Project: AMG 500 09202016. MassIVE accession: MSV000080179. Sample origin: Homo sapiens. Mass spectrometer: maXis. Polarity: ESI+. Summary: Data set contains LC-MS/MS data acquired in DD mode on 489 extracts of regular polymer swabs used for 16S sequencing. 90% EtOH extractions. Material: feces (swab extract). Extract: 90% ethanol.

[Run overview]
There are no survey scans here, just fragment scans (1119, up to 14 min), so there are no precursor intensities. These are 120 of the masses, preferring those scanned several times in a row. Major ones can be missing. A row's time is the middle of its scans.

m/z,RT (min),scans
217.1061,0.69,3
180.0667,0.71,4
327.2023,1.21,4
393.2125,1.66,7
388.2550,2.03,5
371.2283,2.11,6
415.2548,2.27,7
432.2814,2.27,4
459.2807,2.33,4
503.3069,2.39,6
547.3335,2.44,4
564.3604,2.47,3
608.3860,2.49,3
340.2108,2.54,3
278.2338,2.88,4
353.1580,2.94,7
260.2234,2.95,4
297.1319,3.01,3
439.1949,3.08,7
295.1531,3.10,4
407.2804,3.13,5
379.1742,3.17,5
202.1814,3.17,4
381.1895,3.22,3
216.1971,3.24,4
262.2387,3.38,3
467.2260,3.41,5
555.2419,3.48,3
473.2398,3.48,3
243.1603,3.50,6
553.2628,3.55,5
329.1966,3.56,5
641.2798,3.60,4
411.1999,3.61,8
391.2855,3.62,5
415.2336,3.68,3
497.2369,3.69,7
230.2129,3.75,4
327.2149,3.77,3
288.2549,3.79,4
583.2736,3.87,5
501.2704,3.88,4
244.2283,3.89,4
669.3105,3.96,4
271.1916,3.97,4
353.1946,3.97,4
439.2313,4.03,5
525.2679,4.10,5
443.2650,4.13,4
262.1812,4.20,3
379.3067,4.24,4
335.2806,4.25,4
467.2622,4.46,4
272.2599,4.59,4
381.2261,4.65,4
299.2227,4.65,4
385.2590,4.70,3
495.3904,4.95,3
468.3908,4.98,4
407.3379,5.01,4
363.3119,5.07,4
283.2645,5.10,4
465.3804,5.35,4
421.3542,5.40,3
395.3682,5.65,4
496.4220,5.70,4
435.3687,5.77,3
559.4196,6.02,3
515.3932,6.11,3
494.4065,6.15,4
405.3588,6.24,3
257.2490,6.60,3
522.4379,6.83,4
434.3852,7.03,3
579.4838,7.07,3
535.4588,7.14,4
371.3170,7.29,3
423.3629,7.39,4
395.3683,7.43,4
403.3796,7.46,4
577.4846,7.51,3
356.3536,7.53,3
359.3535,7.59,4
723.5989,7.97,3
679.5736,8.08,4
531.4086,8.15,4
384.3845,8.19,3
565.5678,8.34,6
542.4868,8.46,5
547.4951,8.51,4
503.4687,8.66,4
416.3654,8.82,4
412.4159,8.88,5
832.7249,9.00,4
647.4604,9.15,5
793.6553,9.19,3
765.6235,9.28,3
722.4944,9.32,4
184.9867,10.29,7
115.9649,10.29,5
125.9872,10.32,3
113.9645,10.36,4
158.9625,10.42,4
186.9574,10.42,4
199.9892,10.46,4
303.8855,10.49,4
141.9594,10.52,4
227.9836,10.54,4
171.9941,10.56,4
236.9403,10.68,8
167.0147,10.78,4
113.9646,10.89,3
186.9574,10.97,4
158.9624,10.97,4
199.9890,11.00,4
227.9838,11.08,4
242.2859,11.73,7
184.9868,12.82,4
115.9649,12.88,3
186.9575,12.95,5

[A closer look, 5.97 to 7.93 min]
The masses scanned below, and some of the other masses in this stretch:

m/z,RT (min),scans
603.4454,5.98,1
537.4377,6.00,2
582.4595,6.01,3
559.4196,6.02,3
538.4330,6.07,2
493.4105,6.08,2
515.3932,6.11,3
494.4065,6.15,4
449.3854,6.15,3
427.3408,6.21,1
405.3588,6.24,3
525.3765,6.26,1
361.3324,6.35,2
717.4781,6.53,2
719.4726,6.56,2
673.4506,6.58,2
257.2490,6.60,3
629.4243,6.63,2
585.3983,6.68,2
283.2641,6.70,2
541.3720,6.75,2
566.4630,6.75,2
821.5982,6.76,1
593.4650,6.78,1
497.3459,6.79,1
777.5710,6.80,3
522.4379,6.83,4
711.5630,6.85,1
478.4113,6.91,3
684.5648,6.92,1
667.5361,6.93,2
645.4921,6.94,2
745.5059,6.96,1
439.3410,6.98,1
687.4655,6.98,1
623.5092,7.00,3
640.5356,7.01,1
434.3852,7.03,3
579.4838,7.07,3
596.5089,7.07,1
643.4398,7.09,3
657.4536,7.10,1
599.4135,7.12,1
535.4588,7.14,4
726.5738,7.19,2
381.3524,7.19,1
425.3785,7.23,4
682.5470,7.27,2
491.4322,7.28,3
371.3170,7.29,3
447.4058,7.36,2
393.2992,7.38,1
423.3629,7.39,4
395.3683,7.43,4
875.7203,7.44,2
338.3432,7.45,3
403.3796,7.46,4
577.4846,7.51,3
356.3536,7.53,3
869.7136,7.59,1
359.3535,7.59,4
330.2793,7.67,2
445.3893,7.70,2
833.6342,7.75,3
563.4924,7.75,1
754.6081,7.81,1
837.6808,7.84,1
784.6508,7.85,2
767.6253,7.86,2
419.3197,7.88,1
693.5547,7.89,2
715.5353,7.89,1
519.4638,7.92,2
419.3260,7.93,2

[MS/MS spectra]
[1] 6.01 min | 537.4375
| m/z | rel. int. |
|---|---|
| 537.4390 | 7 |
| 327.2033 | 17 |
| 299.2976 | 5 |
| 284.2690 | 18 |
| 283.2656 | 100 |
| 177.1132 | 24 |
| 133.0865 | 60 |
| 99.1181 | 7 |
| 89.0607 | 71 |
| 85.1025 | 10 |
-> Ion C29H61O8+, likely [M+H]+ of C29H60O8; structure open. Likely class: Organooxygen compounds. A better scan would help confirm this.
Fragment ions: m/z 537.4390 C29H61O8+ (precursor); m/z 327.2033 C14H31O8+; m/z 299.2976 C19H39O2+; m/z 283.2656 C18H35O2+; m/z 99.1181 C7H15+; m/z 85.1025 C6H13+
Chance of each structure for C29H60O8 [M+H]+: CCCCCCCCCCCCCCCOCCOCCOCCOCCOCCOCCOCCO, p=33%; CC(C)CCCC(C)CCCC(C)CCOCCOCCOCCOCCOCCOCCOCCO, p=3%; something else, p=64%

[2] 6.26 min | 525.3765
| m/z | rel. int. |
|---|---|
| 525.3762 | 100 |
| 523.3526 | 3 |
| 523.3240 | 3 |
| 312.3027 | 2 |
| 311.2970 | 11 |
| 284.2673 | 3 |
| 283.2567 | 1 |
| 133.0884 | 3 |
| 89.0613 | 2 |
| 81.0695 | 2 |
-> Ion formula probably C28H54NaO7+. This ion alone may not settle the call.

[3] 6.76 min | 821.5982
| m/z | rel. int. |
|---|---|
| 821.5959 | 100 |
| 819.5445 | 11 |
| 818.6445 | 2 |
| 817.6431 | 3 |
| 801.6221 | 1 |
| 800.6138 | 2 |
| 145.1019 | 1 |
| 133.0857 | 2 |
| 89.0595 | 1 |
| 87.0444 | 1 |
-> Small ions: 145.1019 C11H13+, 89.0595 C4H9O2+, 87.0444 C4H7O2+.

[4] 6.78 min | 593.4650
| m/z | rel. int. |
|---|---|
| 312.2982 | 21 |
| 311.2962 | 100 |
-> Tentatively CCCCCCCCCCCCCCCCCC(=O)OCCOCCOCCOCCOCCOCCOCCO or a related isomer (C32H64O9, [M+H]+).
Fragment ions: m/z 311.2962 C20H39O2+

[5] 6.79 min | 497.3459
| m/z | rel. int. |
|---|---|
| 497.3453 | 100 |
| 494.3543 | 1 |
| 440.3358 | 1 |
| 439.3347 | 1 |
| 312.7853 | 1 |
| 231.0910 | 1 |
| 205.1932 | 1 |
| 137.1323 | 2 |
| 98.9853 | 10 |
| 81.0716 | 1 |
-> Not annotated.

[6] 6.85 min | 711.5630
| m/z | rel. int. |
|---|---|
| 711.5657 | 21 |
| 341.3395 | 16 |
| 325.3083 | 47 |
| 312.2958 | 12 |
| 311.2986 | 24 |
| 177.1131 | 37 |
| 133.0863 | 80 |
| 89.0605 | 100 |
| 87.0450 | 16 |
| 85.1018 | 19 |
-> Ion C38H79O11+, likely [M+H]+ of C38H78O11; structure open.
Fragment ions: m/z 711.5657 C38H79O11+ (precursor); m/z 87.0450 C4H7O2+; m/z 85.1018 C6H13+
Chance of each structure for C38H78O11 [M+H]+: CCCCCCCCCCCCCCCCCCOCCOCCOCCOCCOCCOCCOCCOCCOCCOCCO, p=44%; something else, p=56%

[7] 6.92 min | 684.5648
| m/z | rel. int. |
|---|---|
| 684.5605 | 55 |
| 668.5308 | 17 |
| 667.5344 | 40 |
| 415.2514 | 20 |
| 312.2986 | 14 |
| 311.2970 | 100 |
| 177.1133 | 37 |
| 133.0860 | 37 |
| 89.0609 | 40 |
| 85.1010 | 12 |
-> Small ions: 89.0609 C4H9O2+, 85.1010 C6H13+. Commonly read as 89.0609 (polyethylene glycol unit), though other structures fit.

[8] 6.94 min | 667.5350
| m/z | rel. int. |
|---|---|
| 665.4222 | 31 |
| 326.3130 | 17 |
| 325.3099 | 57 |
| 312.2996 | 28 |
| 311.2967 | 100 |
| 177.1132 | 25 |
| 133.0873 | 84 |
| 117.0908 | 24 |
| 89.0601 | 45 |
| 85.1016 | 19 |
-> Ion formula probably C36H75O10+.
Fragment ions: m/z 311.2967 C20H39O2+; m/z 117.0908 C6H13O2+; m/z 85.1016 C6H13+
Chance of each structure for C36H74O10 [M+H]+: CCCCCCCCCCCCCCCCCCOCCOCCOCCOCCOCCOCCOCCOCCOCCO, p=35%; CCCCCCCCCCCCCCCCOCCOCCOCCOCCOCCOCCOCCOCCOCCOCC, p=4%; something else, p=61%

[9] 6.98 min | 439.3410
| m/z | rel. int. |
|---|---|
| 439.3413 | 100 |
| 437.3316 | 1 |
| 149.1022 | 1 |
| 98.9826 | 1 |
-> The ion is C24H48NaO5+. This ion alone may not settle the call.

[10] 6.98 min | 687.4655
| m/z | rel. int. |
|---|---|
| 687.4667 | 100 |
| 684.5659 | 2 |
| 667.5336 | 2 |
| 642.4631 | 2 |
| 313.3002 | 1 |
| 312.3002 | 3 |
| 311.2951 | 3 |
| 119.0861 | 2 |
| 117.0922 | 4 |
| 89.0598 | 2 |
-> Small ions: 119.0861 C9H11+, 117.0922 C6H13O2+, 89.0598 C4H9O2+. Commonly read as 89.0598 (polyethylene glycol unit), though other structures fit.

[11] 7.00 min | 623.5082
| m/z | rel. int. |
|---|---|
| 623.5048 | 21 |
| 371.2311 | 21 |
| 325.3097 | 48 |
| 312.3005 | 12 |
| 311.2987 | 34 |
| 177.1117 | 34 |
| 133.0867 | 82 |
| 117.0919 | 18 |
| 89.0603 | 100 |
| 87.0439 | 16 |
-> Ion formula probably C34H71O9+. This ion alone may not settle the call.
Fragment ions: m/z 371.2311 C16H35O9+; m/z 117.0919 C6H13O2+; m/z 87.0439 C4H7O2+

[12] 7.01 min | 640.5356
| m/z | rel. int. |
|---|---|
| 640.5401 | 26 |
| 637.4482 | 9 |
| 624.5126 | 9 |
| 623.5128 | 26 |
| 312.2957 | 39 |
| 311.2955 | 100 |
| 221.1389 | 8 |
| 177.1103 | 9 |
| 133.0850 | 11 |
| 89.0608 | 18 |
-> Ion C34H74NO9+, likely [M+NH4]+ of C34H70O9; structure open.
Fragment ions: m/z 640.5401 C34H74NO9+ (precursor); m/z 623.5128 C34H71O9+; m/z 311.2955 C20H39O2+
Chance of each structure for C34H70O9 [M+NH4]+: CCCCCCCCCCCCCCCCCCOCCOCCOCCOCCOCCOCCOCCOCCO, p=43%; something else, p=57%

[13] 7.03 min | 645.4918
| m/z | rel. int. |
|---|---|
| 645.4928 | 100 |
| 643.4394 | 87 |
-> Appears at about the same time as scan 12, and together they fit one molecule, C34H70O9, as [M+NH4]+ there and [M+Na]+ here. The ion is then C34H70NaO9+.

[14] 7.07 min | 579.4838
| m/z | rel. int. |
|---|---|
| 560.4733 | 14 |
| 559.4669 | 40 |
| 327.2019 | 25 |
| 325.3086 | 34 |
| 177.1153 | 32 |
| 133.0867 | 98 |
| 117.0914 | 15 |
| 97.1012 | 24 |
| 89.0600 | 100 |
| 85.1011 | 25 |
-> Ion formula probably C32H67O8+.
Fragment ions: m/z 327.2019 C14H31O8+; m/z 117.0914 C6H13O2+; m/z 97.1012 C7H13+; m/z 85.1011 C6H13+
Chance of each structure for C32H66O8 [M+H]+: CCCCCCCCCCCCCCCCCCOCCOCCOCCOCCOCCOCCOCCO, p=38%; something else, p=62%

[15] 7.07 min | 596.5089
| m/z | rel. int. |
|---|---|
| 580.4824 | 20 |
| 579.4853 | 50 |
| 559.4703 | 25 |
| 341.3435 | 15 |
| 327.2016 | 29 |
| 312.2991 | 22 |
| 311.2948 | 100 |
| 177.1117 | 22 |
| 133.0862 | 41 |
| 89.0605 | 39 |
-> Precursor loses NH3 to 579.4853. Small ions: 89.0605 C4H9O2+. Commonly read as 89.0605 (polyethylene glycol unit), though other structures fit.

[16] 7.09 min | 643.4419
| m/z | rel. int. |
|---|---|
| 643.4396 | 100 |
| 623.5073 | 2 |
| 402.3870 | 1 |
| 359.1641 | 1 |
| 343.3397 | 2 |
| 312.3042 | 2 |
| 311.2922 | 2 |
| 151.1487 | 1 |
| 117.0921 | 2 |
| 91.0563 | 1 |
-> Ion formula probably C33H64NaO10+. This ion alone may not settle the call.

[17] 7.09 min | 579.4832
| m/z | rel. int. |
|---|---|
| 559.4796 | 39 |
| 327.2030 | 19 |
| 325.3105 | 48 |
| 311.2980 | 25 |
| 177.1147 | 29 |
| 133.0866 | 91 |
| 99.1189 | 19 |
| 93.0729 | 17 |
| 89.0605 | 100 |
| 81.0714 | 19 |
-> Ion formula probably C32H67O8+.

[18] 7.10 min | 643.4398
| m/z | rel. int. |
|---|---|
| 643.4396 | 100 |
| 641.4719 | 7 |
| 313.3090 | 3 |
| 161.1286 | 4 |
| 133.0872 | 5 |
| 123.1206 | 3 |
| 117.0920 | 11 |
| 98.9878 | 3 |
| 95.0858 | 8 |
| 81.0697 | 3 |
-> Small ions: 133.0872 C6H13O3+, 117.0920 C6H13O2+, 95.0858 C7H11+, 81.0697 C6H9+. Commonly read as 133.0872 (polyethylene glycol unit), though other structures fit.

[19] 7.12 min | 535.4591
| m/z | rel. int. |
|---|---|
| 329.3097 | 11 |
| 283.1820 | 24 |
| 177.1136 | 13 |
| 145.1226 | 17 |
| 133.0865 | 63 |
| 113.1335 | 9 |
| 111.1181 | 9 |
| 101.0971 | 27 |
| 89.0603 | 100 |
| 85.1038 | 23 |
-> Ion formula probably C30H63O7+. A better scan would help confirm this.
Fragment ions: m/z 145.1226 C8H17O2+; m/z 113.1335 C8H17+; m/z 111.1181 C8H15+; m/z 101.0971 C6H13O+
Chance of each structure for C30H62O7 [M+H]+: CCCCCCCCCCCCCCCCCCOCCOCCOCCOCCOCCOCCO, p=27%; something else, p=73%

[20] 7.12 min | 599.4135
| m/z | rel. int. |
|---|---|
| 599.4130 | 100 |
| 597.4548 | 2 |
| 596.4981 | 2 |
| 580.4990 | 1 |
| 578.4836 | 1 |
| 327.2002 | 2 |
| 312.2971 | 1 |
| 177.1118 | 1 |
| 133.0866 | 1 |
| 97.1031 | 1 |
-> Small ions: 133.0866 C6H13O3+. Commonly read as 133.0866 (polyethylene glycol unit), though other structures fit.

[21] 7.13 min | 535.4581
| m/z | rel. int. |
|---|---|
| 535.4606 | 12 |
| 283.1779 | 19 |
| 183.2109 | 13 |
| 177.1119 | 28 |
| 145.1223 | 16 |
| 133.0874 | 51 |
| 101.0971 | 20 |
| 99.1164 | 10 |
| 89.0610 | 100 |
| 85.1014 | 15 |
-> Ion formula probably C30H63O7+.
Fragment ions: m/z 535.4606 C30H63O7+ (precursor); m/z 283.1779 C12H27O7+; m/z 183.2109 C13H27+; m/z 145.1223 C8H17O2+; m/z 101.0971 C6H13O+; m/z 85.1014 C6H13+
Chance of each structure for C30H62O7 [M+H]+: CCCCCCCCCCCCCCCCCCOCCOCCOCCOCCOCCOCCO, p=43%; something else, p=57%

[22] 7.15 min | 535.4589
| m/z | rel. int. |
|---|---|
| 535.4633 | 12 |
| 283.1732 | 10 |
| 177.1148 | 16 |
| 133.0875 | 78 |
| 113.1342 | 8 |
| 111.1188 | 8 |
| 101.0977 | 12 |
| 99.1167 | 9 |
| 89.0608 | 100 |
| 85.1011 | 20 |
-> Ion formula probably C30H63O7+. A better scan would help confirm this.
Fragment ions: m/z 535.4633 C30H63O7+ (precursor); m/z 101.0977 C6H13O+; m/z 99.1167 C7H15+; m/z 85.1011 C6H13+
Chance of each structure for C30H62O7 [M+H]+: CCCCCCCCCCCCCCCCCCOCCOCCOCCOCCOCCOCCO, p=27%; something else, p=73%

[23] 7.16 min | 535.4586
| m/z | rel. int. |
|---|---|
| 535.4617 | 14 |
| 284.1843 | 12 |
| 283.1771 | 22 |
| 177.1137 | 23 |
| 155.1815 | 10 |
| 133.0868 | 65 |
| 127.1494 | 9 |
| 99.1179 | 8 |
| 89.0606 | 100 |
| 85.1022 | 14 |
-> Ion formula probably C30H63O7+. A better scan would help confirm this.
Fragment ions: m/z 535.4617 C30H63O7+ (precursor); m/z 283.1771 C12H27O7+; m/z 127.1494 C9H19+; m/z 99.1179 C7H15+; m/z 85.1022 C6H13+
Chance of each structure for C30H62O7 [M+H]+: CCCCCCCCCCCCCCCCCCOCCOCCOCCOCCOCCOCCO, p=27%; something else, p=73%

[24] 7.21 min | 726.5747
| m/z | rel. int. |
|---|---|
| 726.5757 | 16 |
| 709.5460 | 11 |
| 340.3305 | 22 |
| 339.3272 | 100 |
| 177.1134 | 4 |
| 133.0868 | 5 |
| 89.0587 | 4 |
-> Ion C38H80NO11+, likely [M+NH4]+ of C38H76O11; structure open.
Fragment ions: m/z 726.5757 C38H80NO11+ (precursor); m/z 339.3272 C22H43O2+
Chance of each structure for C38H76O11 [M+NH4]+: CCCCCCCCC=CCCCCCCCCOCCOCCOCCOCCOCCOCCOCCOCCOCCOCCO, p=23%; CCCCCCCCCCCCCCCCCCCC(=O)OCCOCCOCCOCCOCCOCCOCCOCCOCCO (in silico), p=11%; something else, p=66%

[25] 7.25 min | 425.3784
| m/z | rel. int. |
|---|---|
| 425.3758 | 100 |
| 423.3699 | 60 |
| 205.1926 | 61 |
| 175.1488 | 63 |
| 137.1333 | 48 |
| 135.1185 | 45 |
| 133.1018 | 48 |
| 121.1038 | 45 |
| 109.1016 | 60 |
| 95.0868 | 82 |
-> Small ions: 137.1333 C10H17+, 133.1018 C10H13+, 109.1016 C8H13+, 95.0868 C7H11+.

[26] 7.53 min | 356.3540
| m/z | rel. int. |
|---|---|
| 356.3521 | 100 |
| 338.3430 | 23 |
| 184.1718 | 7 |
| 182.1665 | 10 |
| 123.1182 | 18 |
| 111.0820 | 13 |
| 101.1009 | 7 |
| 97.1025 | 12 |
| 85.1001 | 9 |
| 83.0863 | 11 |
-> Small ions: 123.1182 C9H15+, 97.1025 C7H13+, 83.0863 C6H11+.

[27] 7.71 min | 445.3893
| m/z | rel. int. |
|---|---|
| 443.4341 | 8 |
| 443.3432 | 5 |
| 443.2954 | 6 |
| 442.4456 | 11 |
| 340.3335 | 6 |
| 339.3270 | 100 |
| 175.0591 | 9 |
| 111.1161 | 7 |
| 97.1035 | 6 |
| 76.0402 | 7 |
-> Ion formula probably C26H53O5+.
Fragment ions: m/z 339.3270 C22H43O2+
Chance of each structure for C26H52O5 [M+H]+: 2-[2-(2-hydroxyethoxy)ethoxy]ethyl icosanoate, CCCCCCCCCCCCCCCCCCCC(=O)OCCOCCOCCO, p=38%; 2-[2-(2-hydroxyethoxy)ethoxy]ethyl 2,2-dihexyloctanoate, CCCCCCC(CCCCCC)(CCCCCC)C(=O)OCCOCCOCCO, p=4%; something else, p=58%

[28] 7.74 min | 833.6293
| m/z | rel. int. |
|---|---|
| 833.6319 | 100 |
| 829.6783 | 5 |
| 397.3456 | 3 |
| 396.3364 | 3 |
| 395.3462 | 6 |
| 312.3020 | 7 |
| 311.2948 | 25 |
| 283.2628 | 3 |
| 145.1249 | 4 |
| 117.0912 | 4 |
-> No annotation.

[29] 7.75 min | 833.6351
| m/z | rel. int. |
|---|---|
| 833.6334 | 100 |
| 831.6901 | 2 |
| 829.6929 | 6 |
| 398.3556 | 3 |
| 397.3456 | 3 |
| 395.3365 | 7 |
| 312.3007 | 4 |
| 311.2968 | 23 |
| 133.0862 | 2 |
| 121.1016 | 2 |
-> Small ions: 121.1016 C9H13+.

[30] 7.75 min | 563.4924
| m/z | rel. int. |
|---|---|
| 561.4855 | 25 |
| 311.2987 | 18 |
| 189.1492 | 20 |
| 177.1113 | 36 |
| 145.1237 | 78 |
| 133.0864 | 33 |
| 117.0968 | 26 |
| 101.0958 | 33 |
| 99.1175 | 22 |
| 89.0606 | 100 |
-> Small ions: 145.1237 C8H17O2+, 99.1175 C7H15+, 89.0606 C4H9O2+. Commonly read as 89.0606 (polyethylene glycol unit), though other structures fit.

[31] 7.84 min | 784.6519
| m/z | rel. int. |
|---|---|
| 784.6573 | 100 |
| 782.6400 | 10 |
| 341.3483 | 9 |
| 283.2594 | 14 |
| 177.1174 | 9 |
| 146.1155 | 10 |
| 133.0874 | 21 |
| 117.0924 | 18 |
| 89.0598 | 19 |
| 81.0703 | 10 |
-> Small ions: 133.0874 C6H13O3+, 117.0924 C6H13O2+, 89.0598 C4H9O2+, 81.0703 C6H9+. Commonly read as 133.0874 (polyethylene glycol unit), 89.0598 (polyethylene glycol unit), though other structures fit.

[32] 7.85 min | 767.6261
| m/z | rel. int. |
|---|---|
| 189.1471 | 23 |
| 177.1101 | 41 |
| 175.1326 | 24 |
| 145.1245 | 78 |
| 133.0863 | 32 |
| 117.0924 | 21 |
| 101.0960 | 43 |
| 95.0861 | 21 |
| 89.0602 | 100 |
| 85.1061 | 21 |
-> Ion formula probably C42H87O11+.

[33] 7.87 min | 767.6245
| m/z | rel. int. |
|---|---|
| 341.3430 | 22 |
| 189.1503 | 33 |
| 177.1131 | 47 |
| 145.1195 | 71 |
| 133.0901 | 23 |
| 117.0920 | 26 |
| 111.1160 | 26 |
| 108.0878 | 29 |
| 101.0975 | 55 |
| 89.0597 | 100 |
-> Small ions: 117.0920 C6H13O2+, 89.0597 C4H9O2+. Commonly read as 89.0597 (polyethylene glycol unit), though other structures fit.

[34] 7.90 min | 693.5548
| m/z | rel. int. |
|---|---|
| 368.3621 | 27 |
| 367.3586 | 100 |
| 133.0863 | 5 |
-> Tentatively CCCCCCCCCCCCCCCCCCCCCC(=O)OCCOCCOCCOCCOCCOCCOCCOCCO or a related isomer (C38H76O10, [M+H]+).
Fragment ions: m/z 367.3586 C24H47O2+

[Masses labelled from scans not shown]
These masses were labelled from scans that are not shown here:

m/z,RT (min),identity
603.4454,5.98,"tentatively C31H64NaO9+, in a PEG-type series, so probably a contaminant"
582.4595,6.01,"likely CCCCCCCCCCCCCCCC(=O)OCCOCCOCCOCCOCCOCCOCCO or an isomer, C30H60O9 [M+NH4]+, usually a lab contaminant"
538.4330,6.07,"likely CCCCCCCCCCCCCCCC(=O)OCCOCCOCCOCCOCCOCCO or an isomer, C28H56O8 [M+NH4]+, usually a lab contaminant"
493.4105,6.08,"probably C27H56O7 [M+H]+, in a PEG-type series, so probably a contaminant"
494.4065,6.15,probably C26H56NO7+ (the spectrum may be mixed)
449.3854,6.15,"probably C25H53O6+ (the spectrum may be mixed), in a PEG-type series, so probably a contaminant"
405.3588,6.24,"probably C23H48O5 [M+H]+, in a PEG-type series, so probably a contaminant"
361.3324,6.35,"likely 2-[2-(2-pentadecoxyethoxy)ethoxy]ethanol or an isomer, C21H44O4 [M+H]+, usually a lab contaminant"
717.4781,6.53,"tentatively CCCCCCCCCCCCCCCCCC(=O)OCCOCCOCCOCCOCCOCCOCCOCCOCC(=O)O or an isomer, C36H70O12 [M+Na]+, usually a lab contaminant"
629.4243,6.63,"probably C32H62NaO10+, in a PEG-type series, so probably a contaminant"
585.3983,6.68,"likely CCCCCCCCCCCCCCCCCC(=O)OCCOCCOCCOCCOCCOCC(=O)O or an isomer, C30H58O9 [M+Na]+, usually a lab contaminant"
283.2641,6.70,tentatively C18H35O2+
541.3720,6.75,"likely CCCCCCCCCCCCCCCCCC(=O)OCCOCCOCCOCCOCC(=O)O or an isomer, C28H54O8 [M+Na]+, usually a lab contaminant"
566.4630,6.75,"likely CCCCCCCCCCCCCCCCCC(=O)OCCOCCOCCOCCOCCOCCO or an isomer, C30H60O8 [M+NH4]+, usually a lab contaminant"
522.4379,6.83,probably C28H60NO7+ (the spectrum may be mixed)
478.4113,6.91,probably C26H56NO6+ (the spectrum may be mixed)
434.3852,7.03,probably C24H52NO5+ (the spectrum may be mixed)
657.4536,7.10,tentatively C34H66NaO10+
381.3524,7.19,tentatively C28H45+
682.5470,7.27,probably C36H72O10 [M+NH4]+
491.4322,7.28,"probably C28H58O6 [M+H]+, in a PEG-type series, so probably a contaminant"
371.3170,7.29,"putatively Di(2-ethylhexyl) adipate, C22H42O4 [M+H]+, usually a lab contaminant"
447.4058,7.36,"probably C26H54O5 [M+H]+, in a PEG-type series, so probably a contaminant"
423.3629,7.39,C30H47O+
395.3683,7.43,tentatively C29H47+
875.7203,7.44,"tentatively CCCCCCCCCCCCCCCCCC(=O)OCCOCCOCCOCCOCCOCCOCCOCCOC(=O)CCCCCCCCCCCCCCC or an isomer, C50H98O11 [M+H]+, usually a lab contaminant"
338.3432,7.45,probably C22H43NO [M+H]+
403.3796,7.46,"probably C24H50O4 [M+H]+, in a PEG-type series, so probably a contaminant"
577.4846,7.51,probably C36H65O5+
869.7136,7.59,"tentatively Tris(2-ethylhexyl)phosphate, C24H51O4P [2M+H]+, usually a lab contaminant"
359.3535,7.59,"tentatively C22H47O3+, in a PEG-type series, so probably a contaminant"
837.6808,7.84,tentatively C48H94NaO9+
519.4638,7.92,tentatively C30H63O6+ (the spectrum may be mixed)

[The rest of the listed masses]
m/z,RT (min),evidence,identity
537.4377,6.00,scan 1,"probably C29H60O8 [M+H]+, in a PEG-type series, so probably a contaminant"
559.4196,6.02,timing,"probably [M+Na]+ of the molecule that gives 537.4377 (C29H60O8), in a PEG-type series, so probably a contaminant"
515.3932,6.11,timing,"probably [M+Na]+ of the molecule that gives 493.4105 (C27H56O7), in a PEG-type series, so probably a contaminant"
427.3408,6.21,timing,"probably [M+Na]+ of the molecule that gives 405.3588 (C23H48O5), in a PEG-type series, so probably a contaminant"
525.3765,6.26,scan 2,tentatively C28H54NaO7+
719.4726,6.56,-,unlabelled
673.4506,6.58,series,"probably an ethoxylated polymer, in a series 44.026 Da apart in neutral mass"
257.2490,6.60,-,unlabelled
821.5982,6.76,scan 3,unlabelled
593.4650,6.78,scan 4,"tentatively CCCCCCCCCCCCCCCCCC(=O)OCCOCCOCCOCCOCCOCCOCCO or an isomer, C32H64O9 [M+H]+, usually a lab contaminant"
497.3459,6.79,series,"probably an ethoxylated polymer, in a series 44.026 Da apart in neutral mass"
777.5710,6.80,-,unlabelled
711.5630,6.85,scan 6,"probably C38H78O11 [M+H]+, in a PEG-type series, so probably a contaminant"
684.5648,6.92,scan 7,unlabelled
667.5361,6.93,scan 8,"tentatively C36H75O10+, in a PEG-type series, so probably a contaminant"
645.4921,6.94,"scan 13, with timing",probably [M+Na]+ of the molecule that gives 640.5356 (C34H70O9)
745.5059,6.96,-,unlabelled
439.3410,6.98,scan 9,probably C24H48NaO5+
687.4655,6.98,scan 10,unlabelled
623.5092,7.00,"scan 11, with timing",probably [M+H]+ of the molecule that gives 640.5356 (C34H70O9)
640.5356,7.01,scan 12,probably C34H70O9 [M+NH4]+
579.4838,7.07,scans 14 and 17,"tentatively C32H67O8+, in a PEG-type series, so probably a contaminant"
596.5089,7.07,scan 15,unlabelled
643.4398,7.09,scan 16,tentatively C33H64NaO10+
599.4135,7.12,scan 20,unlabelled
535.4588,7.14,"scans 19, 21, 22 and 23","tentatively C30H63O7+, in a PEG-type series, so probably a contaminant"
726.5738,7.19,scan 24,probably C38H76O11 [M+NH4]+
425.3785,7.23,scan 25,unlabelled
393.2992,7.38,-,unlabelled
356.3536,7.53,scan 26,unlabelled
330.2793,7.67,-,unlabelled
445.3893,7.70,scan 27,tentatively C26H53O5+
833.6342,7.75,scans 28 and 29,unlabelled
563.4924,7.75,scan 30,unlabelled
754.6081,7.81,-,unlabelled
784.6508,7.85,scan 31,unlabelled
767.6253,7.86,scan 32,"tentatively C42H87O11+, in a PEG-type series, so probably a contaminant"
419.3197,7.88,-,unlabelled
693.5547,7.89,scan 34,"tentatively CCCCCCCCCCCCCCCCCCCCCC(=O)OCCOCCOCCOCCOCCOCCOCCOCCO or an isomer, C38H76O10 [M+H]+, usually a lab contaminant"
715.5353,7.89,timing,"probably [M+Na]+ of the molecule that gives 693.5547 (C38H76O10), usually a lab contaminant"
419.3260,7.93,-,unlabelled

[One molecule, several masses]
- At 6.00 min, 2 masses probably come from one molecule, C29H60O8, in a PEG-type series, so probably a contaminant: 537.4377 [M+H]+ and 559.4196 [M+Na]+.
- At 6.08 min, 2 masses probably come from one molecule, C27H56O7, in a PEG-type series, so probably a contaminant: 493.4105 [M+H]+ and 515.3932 [M+Na]+.
- At 6.24 min, 2 masses probably come from one molecule, C23H48O5, in a PEG-type series, so probably a contaminant: 405.3588 [M+H]+ and 427.3408 [M+Na]+.
- At 7.01 min, 3 masses probably come from one molecule, C34H70O9: 640.5356 [M+NH4]+, 623.5092 [M+H]+ and 645.4921 [M+Na]+.
- At 7.89 min, 2 masses probably come from one molecule, tentatively CCCCCCCCCCCCCCCCCCCCCC(=O)OCCOCCOCCOCCOCCOCCOCCOCCO or an isomer (C38H76O10), usually a lab contaminant: 693.5547 [M+H]+ and 715.5353 [M+Na]+.